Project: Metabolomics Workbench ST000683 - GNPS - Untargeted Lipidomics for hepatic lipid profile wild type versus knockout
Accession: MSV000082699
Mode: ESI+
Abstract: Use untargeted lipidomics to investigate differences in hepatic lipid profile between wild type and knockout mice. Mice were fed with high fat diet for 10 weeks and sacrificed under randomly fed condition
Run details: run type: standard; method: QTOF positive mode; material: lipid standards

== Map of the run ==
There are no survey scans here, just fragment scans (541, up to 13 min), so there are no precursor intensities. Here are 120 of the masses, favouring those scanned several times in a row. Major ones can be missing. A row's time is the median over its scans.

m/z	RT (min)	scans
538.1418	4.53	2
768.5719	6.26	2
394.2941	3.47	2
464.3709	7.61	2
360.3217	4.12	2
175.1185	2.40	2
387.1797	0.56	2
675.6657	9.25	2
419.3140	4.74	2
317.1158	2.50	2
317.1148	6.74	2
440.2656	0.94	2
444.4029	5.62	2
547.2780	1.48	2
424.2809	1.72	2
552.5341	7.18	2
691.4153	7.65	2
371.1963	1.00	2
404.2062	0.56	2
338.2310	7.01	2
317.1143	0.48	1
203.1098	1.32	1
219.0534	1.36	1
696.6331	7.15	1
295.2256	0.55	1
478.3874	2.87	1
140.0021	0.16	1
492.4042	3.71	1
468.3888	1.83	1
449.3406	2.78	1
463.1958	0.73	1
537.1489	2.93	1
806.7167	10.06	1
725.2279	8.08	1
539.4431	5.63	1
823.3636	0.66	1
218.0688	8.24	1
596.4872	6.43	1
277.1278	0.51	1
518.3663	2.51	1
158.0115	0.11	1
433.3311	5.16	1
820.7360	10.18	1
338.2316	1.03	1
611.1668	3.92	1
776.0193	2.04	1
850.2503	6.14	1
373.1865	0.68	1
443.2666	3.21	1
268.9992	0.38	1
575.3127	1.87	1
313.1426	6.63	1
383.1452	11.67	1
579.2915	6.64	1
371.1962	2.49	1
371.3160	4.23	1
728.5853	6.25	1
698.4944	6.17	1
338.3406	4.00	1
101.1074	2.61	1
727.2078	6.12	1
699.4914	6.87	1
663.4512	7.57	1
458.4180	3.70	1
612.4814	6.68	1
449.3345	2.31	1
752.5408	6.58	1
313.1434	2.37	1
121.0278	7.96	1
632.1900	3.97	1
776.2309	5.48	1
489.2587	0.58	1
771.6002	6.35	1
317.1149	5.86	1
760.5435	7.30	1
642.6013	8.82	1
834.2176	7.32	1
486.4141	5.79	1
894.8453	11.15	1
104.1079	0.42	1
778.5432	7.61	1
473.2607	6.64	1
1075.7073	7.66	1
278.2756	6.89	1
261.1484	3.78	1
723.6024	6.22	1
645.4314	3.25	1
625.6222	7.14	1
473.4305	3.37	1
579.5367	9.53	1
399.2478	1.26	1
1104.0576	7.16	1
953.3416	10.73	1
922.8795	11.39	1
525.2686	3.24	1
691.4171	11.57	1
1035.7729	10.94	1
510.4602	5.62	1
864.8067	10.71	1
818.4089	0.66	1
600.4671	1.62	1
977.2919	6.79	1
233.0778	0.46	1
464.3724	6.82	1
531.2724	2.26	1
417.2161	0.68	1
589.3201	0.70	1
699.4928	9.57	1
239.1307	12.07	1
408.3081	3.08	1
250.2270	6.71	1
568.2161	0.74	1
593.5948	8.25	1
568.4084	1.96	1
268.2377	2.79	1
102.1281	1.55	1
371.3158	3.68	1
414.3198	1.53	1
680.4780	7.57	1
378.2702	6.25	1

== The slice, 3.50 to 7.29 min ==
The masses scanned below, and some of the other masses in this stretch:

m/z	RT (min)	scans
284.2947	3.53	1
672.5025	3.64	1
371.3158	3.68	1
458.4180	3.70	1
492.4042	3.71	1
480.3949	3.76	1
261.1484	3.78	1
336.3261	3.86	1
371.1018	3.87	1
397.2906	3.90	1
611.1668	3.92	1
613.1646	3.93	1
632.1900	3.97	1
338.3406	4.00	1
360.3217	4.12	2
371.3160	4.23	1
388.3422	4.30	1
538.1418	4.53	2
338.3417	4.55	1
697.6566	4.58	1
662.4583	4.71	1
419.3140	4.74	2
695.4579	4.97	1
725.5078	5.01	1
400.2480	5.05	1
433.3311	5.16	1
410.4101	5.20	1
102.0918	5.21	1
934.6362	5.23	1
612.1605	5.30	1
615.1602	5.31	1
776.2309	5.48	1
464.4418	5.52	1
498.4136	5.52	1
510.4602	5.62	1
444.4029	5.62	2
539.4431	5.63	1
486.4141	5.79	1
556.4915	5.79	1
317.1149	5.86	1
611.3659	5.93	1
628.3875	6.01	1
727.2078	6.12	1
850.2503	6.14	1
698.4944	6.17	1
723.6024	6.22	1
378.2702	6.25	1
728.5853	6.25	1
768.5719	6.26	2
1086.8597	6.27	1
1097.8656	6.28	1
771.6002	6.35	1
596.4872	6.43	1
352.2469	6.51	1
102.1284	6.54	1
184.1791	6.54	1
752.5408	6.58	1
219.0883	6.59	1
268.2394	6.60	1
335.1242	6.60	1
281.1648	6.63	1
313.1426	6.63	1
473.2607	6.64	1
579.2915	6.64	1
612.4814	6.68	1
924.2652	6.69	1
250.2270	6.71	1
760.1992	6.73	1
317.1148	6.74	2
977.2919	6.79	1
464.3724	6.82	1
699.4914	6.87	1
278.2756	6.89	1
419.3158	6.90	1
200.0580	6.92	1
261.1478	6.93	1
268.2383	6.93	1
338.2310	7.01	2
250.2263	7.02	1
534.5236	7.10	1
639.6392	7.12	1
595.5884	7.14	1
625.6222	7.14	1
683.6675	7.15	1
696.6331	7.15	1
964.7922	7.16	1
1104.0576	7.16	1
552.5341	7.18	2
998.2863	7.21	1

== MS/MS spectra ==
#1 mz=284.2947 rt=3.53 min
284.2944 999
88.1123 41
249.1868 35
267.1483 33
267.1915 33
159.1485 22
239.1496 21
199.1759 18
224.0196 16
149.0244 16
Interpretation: Tentative composition C18H38NO+.

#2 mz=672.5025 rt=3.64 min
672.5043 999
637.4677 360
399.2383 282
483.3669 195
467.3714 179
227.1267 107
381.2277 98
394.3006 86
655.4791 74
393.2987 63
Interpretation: Tentative composition C37H70NO9+.

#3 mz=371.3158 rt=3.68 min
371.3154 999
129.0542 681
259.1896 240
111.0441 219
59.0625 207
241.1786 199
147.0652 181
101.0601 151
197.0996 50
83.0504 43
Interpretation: Assigned ions: 259.1896 C14H27O4+, 241.1786 C14H25O3+, 129.0542 C6H9O3+, 111.0441 C6H7O2+. Ion C22H43O4+, likely [M+H]+ of C22H42O4; structure open.

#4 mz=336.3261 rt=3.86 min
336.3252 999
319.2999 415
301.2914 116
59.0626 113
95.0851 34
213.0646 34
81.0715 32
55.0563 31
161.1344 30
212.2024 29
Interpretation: Assigned ions: 319.2999 C22H39O+, 95.0851 C7H11+. Tentative composition C22H42NO+.

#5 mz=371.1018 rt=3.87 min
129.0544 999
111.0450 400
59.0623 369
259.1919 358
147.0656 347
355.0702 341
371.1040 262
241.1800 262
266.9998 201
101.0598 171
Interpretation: Reads as siloxane background ion.

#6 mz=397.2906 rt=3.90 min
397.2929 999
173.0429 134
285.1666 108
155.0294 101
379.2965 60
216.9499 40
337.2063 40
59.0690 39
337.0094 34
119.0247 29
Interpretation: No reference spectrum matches. Formula: undetermined.

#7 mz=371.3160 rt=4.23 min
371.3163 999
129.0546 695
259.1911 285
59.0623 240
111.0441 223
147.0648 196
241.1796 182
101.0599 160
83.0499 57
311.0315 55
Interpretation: Ion C22H43O4+, likely [M+H]+ of C22H42O4; structure open.

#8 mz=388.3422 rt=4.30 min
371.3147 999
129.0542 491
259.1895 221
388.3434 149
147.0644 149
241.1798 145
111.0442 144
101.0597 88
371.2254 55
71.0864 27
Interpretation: Elutes with scan 7, and the two masses fit one molecule, C22H42O4, as [M+H]+ there and [M+NH4]+ here. So this ion is probably C22H46NO4+.

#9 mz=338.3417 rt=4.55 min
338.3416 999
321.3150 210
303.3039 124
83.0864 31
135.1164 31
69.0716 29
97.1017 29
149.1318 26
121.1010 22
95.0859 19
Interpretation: Fragments: 321.3150 C22H41O+, 303.3039 C22H39+, 135.1164 C10H15+, 83.0864 C6H11+. Ion formula C22H44NO+; adduct and structure open.

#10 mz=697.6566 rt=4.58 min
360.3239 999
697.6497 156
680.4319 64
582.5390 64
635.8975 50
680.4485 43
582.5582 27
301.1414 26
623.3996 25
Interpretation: [2M+Na]+ of FA 22:1 amide, C22H43NO. Another ion of the same compound would help confirm this.

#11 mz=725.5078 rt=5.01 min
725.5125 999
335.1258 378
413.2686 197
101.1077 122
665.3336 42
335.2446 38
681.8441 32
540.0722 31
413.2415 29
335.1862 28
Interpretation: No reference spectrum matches. Formula candidates: C43H69N2O7+, score 0.23. Low-mass fragments fit 101.1077 C5H13N2+.

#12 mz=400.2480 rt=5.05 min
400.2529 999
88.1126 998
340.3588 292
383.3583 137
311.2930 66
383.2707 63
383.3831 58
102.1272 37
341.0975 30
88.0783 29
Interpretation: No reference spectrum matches. Formula candidates: C24H34NO4+, score 0.18. Low-mass fragments fit 88.1126 C5H14N+.

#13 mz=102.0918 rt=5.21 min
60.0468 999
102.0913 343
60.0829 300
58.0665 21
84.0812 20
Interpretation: Tentative composition C5H12NO+.

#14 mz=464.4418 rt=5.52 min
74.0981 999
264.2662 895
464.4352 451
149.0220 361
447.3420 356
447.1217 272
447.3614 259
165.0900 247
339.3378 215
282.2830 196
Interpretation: Tentative composition C30H58NO2+. Another ion of the same compound would help confirm this.

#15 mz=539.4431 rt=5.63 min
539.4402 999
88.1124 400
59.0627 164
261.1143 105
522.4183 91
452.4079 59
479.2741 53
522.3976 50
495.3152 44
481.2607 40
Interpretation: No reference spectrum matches. Formula: undetermined. Mass differences fit NH3 to 522.4183. Low-mass fragments fit 88.1124 C5H14N+.

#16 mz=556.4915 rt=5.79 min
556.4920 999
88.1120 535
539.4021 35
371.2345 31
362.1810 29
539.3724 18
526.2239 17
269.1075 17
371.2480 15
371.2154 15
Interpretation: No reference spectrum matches. Formula candidates: C33H66NO5+, score 0.13. Low-mass fragments fit 88.1120 C5H14N+.

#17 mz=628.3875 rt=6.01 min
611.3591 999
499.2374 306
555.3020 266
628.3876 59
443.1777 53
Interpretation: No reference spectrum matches. Formula candidates: C29H58NO13+, score 0.39. Mass differences fit NH3 to 611.3591.

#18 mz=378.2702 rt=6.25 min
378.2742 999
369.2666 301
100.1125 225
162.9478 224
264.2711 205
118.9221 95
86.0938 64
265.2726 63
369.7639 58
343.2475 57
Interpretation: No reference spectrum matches. Formula: undetermined. Low-mass fragments fit 100.1125 C6H14N+.

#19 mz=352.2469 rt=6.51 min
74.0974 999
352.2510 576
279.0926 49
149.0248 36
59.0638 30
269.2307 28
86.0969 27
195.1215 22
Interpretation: Ion formula C20H34NO4+; adduct and structure open. A better scan would help confirm this.

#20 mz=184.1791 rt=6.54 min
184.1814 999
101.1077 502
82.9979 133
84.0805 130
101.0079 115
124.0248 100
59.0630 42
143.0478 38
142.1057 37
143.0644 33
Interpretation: Tentative composition C10H22N3+. The call may need more than this one scan.

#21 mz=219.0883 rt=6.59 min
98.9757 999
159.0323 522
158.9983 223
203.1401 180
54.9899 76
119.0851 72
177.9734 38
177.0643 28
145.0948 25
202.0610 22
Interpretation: Reads as metal adduct ion.

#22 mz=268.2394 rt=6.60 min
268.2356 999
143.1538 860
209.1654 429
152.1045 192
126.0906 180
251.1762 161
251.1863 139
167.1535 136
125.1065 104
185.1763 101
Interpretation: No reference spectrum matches. Formula: undetermined. Mass differences fit C3H9N to 209.1654. Low-mass fragments fit 167.1535 C10H19N2+, 143.1538 C8H19N2+, 125.1065 C7H13N2+.

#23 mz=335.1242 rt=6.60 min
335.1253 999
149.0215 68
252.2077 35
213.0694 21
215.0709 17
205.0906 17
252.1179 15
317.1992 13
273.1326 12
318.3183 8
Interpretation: Tentative composition C19H20NaO4+.

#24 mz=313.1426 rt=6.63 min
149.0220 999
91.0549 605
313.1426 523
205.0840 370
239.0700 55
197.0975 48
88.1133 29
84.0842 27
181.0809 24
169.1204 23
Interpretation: Assigned ions: 239.0700 C15H11O3+, 205.0840 C12H13O3+, 149.0220 C8H5O3+, 91.0549 C7H7+. Likely Benzyl butyl phthalate, CCCCOC(=O)c1ccccc1C(=O)OCc1ccccc1 or a close isomer (C19H20O4, [M+H]+).
Chance of each structure for C19H20O4 [M+H]+: Benzyl butyl phthalate, CCCCOC(=O)c1ccccc1C(=O)OCc1ccccc1: 45% | other: 55%

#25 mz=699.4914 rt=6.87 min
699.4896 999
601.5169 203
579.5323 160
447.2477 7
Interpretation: Ion C37H73NaO8P+, likely [M+Na]+ of C37H73O8P; structure open. A better scan would help confirm this.

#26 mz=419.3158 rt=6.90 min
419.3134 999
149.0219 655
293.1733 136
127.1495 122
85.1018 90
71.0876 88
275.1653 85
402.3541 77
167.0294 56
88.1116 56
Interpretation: Tentative composition C26H43O4+. The call may need more than this one scan.
Chance of each structure for C26H42O4 [M+H]+: Diisononyl phthalate, CC(C)CCCCCCOC(=O)c1ccccc1C(=O)OCCCCCCC(C)C: 29% | Bis(3,5,5-trimethylhexyl) phthalate, CC(CCOC(=O)c1ccccc1C(=O)OCCC(C)CC(C)(C)C)CC(C)(C)C: 4% | other: 67%

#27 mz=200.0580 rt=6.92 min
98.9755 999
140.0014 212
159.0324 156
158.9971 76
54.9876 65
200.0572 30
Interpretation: Probably not a sample metabolite as such: calcium adduct ion, CaC7H14NO3+.

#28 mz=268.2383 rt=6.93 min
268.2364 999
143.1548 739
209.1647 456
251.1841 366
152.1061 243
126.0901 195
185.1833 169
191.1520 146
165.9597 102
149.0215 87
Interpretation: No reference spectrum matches. Formula: undetermined. Mass differences fit C3H9N to 209.1647. Low-mass fragments fit 143.1548 C8H19N2+.

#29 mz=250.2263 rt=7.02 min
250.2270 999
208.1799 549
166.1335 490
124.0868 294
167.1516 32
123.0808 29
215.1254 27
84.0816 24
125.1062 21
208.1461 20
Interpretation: Ion C15H28N3+, likely [M+H]+ of C15H27N3; structure open.

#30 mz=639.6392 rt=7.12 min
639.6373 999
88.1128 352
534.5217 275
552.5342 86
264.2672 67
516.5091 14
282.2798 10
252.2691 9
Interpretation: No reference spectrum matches. Formula candidates: C40H83N2O3+, score 0.49. Low-mass fragments fit 88.1128 C5H14N+.

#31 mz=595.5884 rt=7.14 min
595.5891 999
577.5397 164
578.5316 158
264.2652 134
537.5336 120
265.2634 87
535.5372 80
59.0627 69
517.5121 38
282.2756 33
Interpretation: Reads as inorganic or metal-containing ion.

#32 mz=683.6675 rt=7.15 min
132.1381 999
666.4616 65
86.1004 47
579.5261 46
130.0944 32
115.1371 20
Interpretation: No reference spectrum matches. Formula candidates: C42H87N2O4+, score 0.11. Low-mass fragments fit 132.1381 C7H18NO+.

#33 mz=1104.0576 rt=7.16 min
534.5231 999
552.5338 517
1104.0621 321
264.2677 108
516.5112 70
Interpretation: Tentative composition C70H139N2O6+. Some main peaks are unassigned, so the spectrum may be mixed.

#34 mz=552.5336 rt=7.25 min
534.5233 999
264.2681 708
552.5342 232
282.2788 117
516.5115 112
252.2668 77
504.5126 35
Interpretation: Level 3: Cer 18:1;O2/17:0 | C35H69NO3 | [M+H]+.

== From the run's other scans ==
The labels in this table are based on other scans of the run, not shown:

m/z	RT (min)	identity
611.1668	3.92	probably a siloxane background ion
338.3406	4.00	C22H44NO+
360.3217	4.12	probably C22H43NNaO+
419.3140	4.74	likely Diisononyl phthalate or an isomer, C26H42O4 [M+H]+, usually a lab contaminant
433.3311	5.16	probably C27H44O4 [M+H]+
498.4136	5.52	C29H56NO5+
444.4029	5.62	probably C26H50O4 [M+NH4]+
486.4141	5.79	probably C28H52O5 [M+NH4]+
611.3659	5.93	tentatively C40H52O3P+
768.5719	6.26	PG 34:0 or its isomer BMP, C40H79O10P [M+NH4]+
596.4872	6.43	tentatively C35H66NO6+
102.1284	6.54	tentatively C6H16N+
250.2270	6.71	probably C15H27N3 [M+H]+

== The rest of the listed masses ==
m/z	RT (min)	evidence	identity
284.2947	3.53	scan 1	tentatively C18H38NO+
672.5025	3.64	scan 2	tentatively C37H70NO9+
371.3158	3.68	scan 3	probably C22H42O4 [M+H]+
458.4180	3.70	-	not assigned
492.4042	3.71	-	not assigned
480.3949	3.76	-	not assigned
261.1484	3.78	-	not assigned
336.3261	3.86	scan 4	tentatively C22H42NO+
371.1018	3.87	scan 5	probably a siloxane background ion
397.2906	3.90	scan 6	not assigned
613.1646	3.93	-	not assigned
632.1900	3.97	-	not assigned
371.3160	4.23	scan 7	probably C22H42O4 [M+H]+
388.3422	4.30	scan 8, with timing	probably [M+NH4]+ of the molecule that gives 371.3160 (C22H42O4)
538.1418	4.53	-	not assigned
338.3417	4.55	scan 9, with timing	probably [M+H]+ of the molecule that gives 697.6566 (likely FA 22:1 amide), usually a lab contaminant
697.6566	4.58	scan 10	likely FA 22:1 amide, C22H43NO [2M+Na]+, usually a lab contaminant
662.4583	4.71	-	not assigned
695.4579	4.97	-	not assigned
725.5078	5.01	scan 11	not assigned
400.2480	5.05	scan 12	not assigned
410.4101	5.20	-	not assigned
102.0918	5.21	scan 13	tentatively C5H12NO+
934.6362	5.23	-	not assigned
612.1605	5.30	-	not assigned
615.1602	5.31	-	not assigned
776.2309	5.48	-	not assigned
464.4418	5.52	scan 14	tentatively C30H58NO2+
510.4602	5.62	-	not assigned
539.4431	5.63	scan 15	not assigned
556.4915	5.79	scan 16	not assigned
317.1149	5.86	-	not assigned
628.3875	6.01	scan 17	not assigned
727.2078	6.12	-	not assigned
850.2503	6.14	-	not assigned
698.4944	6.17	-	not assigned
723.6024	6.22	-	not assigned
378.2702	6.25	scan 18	not assigned
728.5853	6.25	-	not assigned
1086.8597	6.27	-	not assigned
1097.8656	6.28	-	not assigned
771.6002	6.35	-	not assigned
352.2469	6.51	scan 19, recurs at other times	probably C20H34NO4+ (perhaps background, or a peak's tail)
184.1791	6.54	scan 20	tentatively C10H22N3+
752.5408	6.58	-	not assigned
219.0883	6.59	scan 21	probably a metal adduct ion
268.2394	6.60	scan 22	not assigned
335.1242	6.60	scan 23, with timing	probably [M+Na]+ of the molecule that gives 313.1426 (likely Benzyl butyl phthalate or an isomer), usually a lab contaminant
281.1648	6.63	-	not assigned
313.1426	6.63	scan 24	likely Benzyl butyl phthalate or an isomer, C19H20O4 [M+H]+, usually a lab contaminant
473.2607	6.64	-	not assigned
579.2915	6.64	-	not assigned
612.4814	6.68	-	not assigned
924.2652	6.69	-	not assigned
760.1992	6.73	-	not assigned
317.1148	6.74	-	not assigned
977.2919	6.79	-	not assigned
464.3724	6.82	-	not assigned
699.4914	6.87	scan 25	probably C37H73O8P [M+Na]+
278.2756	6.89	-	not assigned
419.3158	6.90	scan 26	tentatively C26H43O4+
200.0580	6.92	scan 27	probably a calcium adduct ion
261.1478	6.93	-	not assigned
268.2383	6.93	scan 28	not assigned
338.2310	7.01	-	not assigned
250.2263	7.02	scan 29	probably C15H27N3 [M+H]+
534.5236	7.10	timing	probably [M+H-H2O]+ of the molecule that gives 552.5341 (Cer 18:1;O2/17:0)
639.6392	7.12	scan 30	not assigned
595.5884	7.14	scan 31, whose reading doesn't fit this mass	not assigned
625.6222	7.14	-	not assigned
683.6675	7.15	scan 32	not assigned
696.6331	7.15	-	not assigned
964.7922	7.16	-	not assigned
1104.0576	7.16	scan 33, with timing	probably [2M+H]+ of the molecule that gives 552.5341 (Cer 18:1;O2/17:0)
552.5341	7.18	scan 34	Cer 18:1;O2/17:0, C35H69NO3 [M+H]+
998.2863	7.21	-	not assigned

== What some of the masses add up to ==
- At 4.23 min, 2 masses probably come from one molecule, C22H42O4: 371.3160 [M+H]+ and 388.3422 [M+NH4]+.
- At 4.58 min, 2 masses probably come from one molecule, likely FA 22:1 amide (C22H43NO), usually a lab contaminant: 697.6566 [2M+Na]+ and 338.3417 [M+H]+.
- At 6.63 min, 2 masses probably come from one molecule, likely Benzyl butyl phthalate or an isomer (C19H20O4), usually a lab contaminant: 313.1426 [M+H]+ and 335.1242 [M+Na]+.
- At 7.18 min, 3 masses probably come from one molecule, Cer 18:1;O2/17:0 (C35H69NO3): 552.5341 [M+H]+, 534.5236 [M+H-H2O]+ and 1104.0576 [2M+H]+.